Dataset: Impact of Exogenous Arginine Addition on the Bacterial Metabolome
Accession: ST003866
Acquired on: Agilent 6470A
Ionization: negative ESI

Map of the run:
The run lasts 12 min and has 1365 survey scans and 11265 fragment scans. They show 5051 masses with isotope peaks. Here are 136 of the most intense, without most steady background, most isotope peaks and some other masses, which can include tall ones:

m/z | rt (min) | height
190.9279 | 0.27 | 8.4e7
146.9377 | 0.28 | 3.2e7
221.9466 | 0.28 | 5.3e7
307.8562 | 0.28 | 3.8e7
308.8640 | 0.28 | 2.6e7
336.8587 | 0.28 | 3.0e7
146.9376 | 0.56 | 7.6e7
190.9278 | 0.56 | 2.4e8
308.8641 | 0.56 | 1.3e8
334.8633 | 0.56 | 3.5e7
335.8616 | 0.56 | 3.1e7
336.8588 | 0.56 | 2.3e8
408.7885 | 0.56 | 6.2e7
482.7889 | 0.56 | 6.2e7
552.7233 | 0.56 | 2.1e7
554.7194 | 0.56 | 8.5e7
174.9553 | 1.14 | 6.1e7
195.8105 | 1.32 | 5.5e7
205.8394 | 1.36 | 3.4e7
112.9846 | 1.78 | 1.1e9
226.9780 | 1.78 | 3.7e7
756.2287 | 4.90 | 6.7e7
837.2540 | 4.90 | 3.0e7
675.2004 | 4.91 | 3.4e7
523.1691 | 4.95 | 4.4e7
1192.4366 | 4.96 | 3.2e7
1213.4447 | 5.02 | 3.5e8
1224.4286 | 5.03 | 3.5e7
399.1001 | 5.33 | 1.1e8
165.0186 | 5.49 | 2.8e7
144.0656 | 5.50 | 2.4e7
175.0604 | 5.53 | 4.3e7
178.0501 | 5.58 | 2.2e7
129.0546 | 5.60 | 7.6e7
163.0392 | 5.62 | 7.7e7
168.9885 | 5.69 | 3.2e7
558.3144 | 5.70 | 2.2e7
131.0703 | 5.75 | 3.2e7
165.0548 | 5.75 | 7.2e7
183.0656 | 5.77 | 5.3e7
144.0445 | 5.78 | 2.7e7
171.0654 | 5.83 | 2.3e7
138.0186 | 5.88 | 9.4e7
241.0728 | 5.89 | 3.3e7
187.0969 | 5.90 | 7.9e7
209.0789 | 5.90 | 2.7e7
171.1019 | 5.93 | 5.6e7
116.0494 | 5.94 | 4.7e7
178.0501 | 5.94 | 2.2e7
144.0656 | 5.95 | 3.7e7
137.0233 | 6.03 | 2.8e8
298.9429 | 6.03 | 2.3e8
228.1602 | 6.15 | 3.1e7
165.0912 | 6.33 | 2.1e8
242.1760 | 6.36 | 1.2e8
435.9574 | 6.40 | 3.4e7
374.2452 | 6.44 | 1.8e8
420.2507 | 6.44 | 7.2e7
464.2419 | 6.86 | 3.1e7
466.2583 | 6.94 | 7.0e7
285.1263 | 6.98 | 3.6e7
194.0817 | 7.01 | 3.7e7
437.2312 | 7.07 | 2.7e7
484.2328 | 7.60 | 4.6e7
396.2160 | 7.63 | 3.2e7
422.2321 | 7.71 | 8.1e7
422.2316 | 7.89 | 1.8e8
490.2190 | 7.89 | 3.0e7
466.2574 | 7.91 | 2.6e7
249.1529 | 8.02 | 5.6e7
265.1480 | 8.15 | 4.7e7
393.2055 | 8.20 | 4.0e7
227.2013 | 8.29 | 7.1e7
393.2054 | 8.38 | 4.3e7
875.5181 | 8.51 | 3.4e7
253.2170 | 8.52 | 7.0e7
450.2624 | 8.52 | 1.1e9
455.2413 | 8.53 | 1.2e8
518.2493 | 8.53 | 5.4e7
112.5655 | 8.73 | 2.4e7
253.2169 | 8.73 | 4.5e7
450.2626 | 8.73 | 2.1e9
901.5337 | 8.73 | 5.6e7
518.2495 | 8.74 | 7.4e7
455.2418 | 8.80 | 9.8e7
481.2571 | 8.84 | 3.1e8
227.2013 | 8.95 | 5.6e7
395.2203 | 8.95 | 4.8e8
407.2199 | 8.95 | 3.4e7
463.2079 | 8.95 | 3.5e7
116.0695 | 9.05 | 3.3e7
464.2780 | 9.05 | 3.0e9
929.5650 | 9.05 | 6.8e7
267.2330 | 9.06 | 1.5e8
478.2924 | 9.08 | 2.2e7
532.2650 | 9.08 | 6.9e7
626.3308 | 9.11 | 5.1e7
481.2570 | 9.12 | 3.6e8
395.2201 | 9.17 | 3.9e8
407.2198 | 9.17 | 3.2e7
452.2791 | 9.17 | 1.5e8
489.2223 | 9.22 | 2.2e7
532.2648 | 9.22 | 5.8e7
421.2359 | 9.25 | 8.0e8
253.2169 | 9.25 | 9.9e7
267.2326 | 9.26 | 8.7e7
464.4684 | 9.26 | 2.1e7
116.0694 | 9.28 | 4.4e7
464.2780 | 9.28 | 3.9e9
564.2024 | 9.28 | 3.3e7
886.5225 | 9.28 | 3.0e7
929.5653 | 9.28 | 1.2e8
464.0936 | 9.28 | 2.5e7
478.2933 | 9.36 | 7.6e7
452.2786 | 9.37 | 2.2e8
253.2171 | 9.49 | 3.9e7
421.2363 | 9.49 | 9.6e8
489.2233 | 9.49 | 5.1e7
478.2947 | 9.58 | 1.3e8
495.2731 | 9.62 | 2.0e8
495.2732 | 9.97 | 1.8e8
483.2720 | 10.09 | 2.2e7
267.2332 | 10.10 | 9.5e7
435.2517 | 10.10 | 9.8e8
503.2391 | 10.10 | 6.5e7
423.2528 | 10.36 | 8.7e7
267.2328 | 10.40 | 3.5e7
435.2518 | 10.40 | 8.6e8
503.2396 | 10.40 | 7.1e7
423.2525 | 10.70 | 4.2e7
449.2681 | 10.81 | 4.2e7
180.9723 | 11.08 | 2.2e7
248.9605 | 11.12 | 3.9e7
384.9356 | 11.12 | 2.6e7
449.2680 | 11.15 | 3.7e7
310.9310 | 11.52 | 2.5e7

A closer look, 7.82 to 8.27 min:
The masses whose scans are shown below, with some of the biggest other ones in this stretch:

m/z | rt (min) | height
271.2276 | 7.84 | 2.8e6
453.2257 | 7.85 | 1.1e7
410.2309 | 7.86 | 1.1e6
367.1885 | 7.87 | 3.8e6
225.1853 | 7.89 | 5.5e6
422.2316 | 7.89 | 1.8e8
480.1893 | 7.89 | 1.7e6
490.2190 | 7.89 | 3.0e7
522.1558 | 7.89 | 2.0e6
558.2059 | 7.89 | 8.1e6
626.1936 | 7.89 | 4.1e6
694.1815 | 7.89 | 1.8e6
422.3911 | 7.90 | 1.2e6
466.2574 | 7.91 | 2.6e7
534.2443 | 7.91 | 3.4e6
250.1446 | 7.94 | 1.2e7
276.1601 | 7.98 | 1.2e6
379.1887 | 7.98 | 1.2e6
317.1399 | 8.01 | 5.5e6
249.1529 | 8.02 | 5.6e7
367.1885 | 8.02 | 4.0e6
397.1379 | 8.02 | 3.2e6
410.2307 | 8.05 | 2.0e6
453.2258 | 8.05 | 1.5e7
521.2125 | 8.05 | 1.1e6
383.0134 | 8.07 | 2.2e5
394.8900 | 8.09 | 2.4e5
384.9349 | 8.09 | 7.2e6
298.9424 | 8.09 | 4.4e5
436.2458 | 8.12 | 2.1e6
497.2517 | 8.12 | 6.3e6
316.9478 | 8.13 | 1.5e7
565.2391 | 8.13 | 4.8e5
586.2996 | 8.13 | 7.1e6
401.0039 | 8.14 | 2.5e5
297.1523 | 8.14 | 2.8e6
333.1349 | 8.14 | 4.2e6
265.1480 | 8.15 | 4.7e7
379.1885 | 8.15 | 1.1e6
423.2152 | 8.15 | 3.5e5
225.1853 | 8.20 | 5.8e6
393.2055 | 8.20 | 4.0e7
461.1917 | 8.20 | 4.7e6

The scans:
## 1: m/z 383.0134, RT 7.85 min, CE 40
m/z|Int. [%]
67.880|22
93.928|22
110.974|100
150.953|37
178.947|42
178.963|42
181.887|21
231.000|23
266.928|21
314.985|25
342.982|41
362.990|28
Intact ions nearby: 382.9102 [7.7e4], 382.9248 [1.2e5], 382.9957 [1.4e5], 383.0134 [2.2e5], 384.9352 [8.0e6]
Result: Likely inorganic or metal-containing ion. Estimated probability 0.80. The spectrum may be mixed.

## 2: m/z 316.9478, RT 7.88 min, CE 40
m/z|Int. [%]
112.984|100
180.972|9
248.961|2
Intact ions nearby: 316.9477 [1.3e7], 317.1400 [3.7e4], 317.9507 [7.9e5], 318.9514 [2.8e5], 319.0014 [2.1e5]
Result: Likely salt cluster ion: C5HO6F6Na2-. Estimated probability 0.95.

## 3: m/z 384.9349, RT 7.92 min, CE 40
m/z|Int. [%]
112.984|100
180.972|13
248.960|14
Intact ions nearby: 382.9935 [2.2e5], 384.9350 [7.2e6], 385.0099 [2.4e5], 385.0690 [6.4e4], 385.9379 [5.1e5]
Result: Likely salt cluster ion: C6O6F9Na2-. Estimated probability 0.96.

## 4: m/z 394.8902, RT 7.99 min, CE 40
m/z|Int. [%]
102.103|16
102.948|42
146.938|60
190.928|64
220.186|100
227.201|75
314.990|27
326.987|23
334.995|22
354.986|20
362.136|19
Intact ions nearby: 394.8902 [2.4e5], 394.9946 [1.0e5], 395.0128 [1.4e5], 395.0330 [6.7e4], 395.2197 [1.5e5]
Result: Likely inorganic or metal-containing ion. A better scan would help confirm this. Estimated probability 0.78. The spectrum may be mixed.

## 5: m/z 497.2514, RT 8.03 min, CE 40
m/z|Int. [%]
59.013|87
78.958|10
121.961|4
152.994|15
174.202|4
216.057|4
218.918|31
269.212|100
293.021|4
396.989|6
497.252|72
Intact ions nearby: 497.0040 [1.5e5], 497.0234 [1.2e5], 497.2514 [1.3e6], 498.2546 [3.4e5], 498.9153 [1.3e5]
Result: Best ion formula, uncertain: C22H42O10P-.
Annotated peaks: m/z 59.013 C2H3O2-; m/z 78.958 O3P-; m/z 152.994 C3H6O5P-; m/z 269.212 C16H29O3-; m/z 497.252 precursor

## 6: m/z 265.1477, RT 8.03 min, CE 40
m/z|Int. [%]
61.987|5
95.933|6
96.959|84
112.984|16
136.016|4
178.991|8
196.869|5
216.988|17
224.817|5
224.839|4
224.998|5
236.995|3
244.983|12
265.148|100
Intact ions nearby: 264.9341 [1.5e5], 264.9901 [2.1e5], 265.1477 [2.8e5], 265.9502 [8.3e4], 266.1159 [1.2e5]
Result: Likely Dodecyl sulfate, CCCCCCCCCCCCOS(=O)(=O)O or a close isomer (C12H26O4S, [M-H]-). Estimated probability 0.88. Likely class: Organic sulfuric acids and derivatives. The spectrum may be mixed.
Annotated peaks: m/z 96.959 HO4S-; m/z 265.148 precursor

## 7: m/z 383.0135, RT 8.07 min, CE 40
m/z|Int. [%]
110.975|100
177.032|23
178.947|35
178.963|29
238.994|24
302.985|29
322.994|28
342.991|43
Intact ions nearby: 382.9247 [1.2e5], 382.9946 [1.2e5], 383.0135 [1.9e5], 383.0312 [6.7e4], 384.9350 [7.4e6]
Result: Likely inorganic or metal-containing ion. Estimated probability 0.80. The spectrum may be mixed.

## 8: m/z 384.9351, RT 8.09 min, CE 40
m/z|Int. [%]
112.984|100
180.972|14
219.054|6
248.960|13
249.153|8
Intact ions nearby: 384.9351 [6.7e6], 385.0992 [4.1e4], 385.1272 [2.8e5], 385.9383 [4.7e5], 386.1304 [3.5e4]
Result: Likely salt cluster ion: C6O6F9Na2-. Estimated probability 0.96.

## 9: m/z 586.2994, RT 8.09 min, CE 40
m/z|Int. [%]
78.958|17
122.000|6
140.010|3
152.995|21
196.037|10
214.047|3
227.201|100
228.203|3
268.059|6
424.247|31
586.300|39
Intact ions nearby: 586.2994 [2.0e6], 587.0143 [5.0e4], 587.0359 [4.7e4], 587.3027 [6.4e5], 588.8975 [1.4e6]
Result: Best ion formula, uncertain: C25H49NO12P-. Estimated probability 0.62.
Chance of each structure for C25H50NO12P [M-H]-: CCCCCCCCCCCCCC(=O)OCC(O)COP(=O)(O)OCCNCC1(O)OCC(O)C(O)C1O (in silico) 10%; not listed 90%
Annotated peaks: m/z 78.958 O3P-; m/z 122.000 C2H5NO3P-; m/z 152.995 C3H6O5P-; m/z 196.037 C5H11NO5P-; m/z 227.201 C14H27O2-; m/z 424.247 C19H39NO7P-; m/z 586.300 precursor

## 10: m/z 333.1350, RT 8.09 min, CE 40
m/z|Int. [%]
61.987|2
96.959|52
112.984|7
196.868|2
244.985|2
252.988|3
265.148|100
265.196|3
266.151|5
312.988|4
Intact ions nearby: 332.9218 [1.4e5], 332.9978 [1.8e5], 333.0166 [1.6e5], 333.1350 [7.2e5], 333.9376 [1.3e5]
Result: Elutes with scan 6, and the two masses fit one molecule, C12H26O4S, as [M-H]- there and [M-H+HCOONa]- here. Likely Dodecyl sulfate, CCCCCCCCCCCCOS(=O)(=O)O or a close isomer (C12H26O4S, [M-H+HCOONa]-). Another ion of the same compound would help confirm this. Estimated probability 0.85.
Annotated peaks: m/z 96.959 HO4S-; m/z 112.984 C2H2NaO4-; m/z 265.148 C12H25O4S- (loss of CHNaO2)

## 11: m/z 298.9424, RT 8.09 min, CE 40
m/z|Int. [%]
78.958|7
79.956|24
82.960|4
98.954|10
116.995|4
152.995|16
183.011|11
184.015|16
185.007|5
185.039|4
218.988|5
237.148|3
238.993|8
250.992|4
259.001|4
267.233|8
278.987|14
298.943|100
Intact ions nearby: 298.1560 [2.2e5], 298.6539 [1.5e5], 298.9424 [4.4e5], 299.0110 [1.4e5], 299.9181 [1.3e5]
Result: Likely inorganic or metal-containing ion. Estimated probability 0.80. The spectrum may be mixed.

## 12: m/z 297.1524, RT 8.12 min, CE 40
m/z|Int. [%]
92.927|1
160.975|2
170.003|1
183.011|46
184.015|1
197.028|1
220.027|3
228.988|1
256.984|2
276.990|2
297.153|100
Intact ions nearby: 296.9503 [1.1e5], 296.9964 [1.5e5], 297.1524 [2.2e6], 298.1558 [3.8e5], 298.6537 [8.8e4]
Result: Ion formula C16H25O3S-; adduct and structure open. A better scan would help confirm this. Estimated probability 0.98.
Annotated peaks: m/z 183.011 C8H7O3S-; m/z 297.153 precursor

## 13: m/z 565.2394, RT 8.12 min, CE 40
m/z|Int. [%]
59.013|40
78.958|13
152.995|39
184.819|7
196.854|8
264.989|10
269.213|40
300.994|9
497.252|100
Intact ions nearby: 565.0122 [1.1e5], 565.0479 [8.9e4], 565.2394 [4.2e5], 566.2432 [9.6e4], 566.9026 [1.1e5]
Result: Best ion formula, uncertain: C23H43NaO12P-. Another ion of the same compound would help confirm this. Estimated probability 0.63.
Annotated peaks: m/z 59.013 C2H3O2-; m/z 78.958 O3P-; m/z 269.213 C16H29O3-

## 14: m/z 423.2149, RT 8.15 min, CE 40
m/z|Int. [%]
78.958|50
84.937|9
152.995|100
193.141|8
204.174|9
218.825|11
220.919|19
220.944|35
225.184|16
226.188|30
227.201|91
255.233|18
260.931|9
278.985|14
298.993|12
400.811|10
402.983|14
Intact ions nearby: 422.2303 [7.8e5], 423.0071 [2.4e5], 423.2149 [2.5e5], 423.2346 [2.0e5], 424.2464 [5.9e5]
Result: Best ion formula, uncertain: C19H36O8P-. Estimated probability 0.69. The spectrum may be mixed.
Annotated peaks: m/z 78.958 O3P-; m/z 152.995 C3H6O5P-; m/z 225.184 C14H25O2-; m/z 227.201 C14H27O2-; m/z 255.233 C16H31O2-

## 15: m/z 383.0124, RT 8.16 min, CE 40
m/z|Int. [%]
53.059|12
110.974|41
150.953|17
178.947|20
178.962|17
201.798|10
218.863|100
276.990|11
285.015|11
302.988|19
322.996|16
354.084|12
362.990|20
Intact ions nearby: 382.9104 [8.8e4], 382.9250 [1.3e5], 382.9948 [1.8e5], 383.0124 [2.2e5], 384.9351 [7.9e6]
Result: Likely inorganic or metal-containing ion. A better scan would help confirm this. Estimated probability 0.78. The spectrum may be mixed.

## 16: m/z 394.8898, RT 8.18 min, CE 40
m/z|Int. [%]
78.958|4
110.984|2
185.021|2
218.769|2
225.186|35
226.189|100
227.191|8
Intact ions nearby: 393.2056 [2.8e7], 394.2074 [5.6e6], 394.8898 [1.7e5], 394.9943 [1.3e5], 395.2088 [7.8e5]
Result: Likely inorganic or metal-containing ion. A better scan would help confirm this. Estimated probability 0.78. The spectrum may be mixed.

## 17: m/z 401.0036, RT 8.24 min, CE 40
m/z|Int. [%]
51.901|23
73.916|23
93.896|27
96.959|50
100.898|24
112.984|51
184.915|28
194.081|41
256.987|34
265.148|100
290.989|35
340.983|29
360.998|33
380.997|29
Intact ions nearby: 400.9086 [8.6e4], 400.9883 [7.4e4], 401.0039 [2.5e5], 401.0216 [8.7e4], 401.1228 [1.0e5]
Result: Formula: undetermined. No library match. The spectrum may be mixed.

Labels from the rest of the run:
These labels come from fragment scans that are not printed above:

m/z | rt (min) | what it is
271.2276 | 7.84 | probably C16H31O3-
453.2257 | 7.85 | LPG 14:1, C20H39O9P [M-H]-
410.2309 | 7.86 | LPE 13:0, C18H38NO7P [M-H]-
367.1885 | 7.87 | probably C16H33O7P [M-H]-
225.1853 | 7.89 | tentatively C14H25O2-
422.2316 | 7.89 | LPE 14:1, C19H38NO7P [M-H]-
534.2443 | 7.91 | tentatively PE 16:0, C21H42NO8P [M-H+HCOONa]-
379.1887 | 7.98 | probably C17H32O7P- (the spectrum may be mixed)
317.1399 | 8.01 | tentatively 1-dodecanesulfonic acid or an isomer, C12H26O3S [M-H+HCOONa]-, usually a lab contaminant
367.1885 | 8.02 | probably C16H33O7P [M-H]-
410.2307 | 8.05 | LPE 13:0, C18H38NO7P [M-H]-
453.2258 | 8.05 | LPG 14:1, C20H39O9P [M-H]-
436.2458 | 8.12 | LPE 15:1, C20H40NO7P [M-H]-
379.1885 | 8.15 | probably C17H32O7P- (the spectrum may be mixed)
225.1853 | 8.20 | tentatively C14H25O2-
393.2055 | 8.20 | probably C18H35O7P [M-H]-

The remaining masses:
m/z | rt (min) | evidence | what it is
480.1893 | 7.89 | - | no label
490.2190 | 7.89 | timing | probably [M-H+HCOONa]- of the molecule that gives 422.2316 (LPE 14:1)
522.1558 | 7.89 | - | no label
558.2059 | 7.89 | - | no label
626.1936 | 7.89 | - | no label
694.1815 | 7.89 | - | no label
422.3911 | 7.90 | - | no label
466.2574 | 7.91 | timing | probably [M-H]- of the molecule that gives 534.2443 (tentatively PE 16:0)
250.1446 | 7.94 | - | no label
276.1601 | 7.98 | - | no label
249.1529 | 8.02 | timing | probably [M-H]- of the molecule that gives 317.1399 (tentatively 1-dodecanesulfonic acid or an isomer), usually a lab contaminant
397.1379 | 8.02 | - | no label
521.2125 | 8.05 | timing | probably [M-H+HCOONa]- of the molecule that gives 453.2258 (LPG 14:1)
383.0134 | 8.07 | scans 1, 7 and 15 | probably an inorganic or metal-containing ion
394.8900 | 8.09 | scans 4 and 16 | probably an inorganic or metal-containing ion
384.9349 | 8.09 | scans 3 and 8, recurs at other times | probably a salt cluster ion (perhaps background, or a peak's tail)
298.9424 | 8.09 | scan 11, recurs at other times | probably an inorganic or metal-containing ion (perhaps background, or a peak's tail)
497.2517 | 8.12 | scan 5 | tentatively C22H42O10P-
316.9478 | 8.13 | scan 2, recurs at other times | probably a salt cluster ion (perhaps background, or a peak's tail)
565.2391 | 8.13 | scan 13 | tentatively C23H43NaO12P-
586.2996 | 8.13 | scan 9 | tentatively C25H49NO12P-
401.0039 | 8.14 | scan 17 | no label
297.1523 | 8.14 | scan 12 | probably C16H25O3S-
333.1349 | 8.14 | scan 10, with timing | probably [M-H+HCOONa]- of the molecule that gives 265.1480 (likely Dodecyl sulfate or an isomer), usually a lab contaminant
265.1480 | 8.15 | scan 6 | likely Dodecyl sulfate or an isomer, C12H26O4S [M-H]- (the spectrum may be mixed), usually a lab contaminant
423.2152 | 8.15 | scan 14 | tentatively C19H36O8P- (the spectrum may be mixed)
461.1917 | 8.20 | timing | probably [M-H+HCOONa]- of the molecule that gives 393.2055 (C18H35O7P)

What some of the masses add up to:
- At 7.89 min, 2 masses probably come from one molecule, LPE 14:1 (C19H38NO7P): 422.2316 [M-H]- and 490.2190 [M-H+HCOONa]-.
- At 7.91 min, 2 masses probably come from one molecule, tentatively PE 16:0 (C21H42NO8P): 534.2443 [M-H+HCOONa]- and 466.2574 [M-H]-.
- At 8.01 min, 2 masses probably come from one molecule, tentatively 1-dodecanesulfonic acid or an isomer (C12H26O3S), usually a lab contaminant: 317.1399 [M-H+HCOONa]- and 249.1529 [M-H]-.
- At 8.05 min, 2 masses probably come from one molecule, LPG 14:1 (C20H39O9P): 453.2258 [M-H]- and 521.2125 [M-H+HCOONa]-.
- At 8.15 min, 2 masses probably come from one molecule, likely Dodecyl sulfate or an isomer (C12H26O4S), usually a lab contaminant: 265.1480 [M-H]- and 333.1349 [M-H+HCOONa]-.
- At 8.20 min, 2 masses probably come from one molecule, C18H35O7P: 393.2055 [M-H]- and 461.1917 [M-H+HCOONa]-.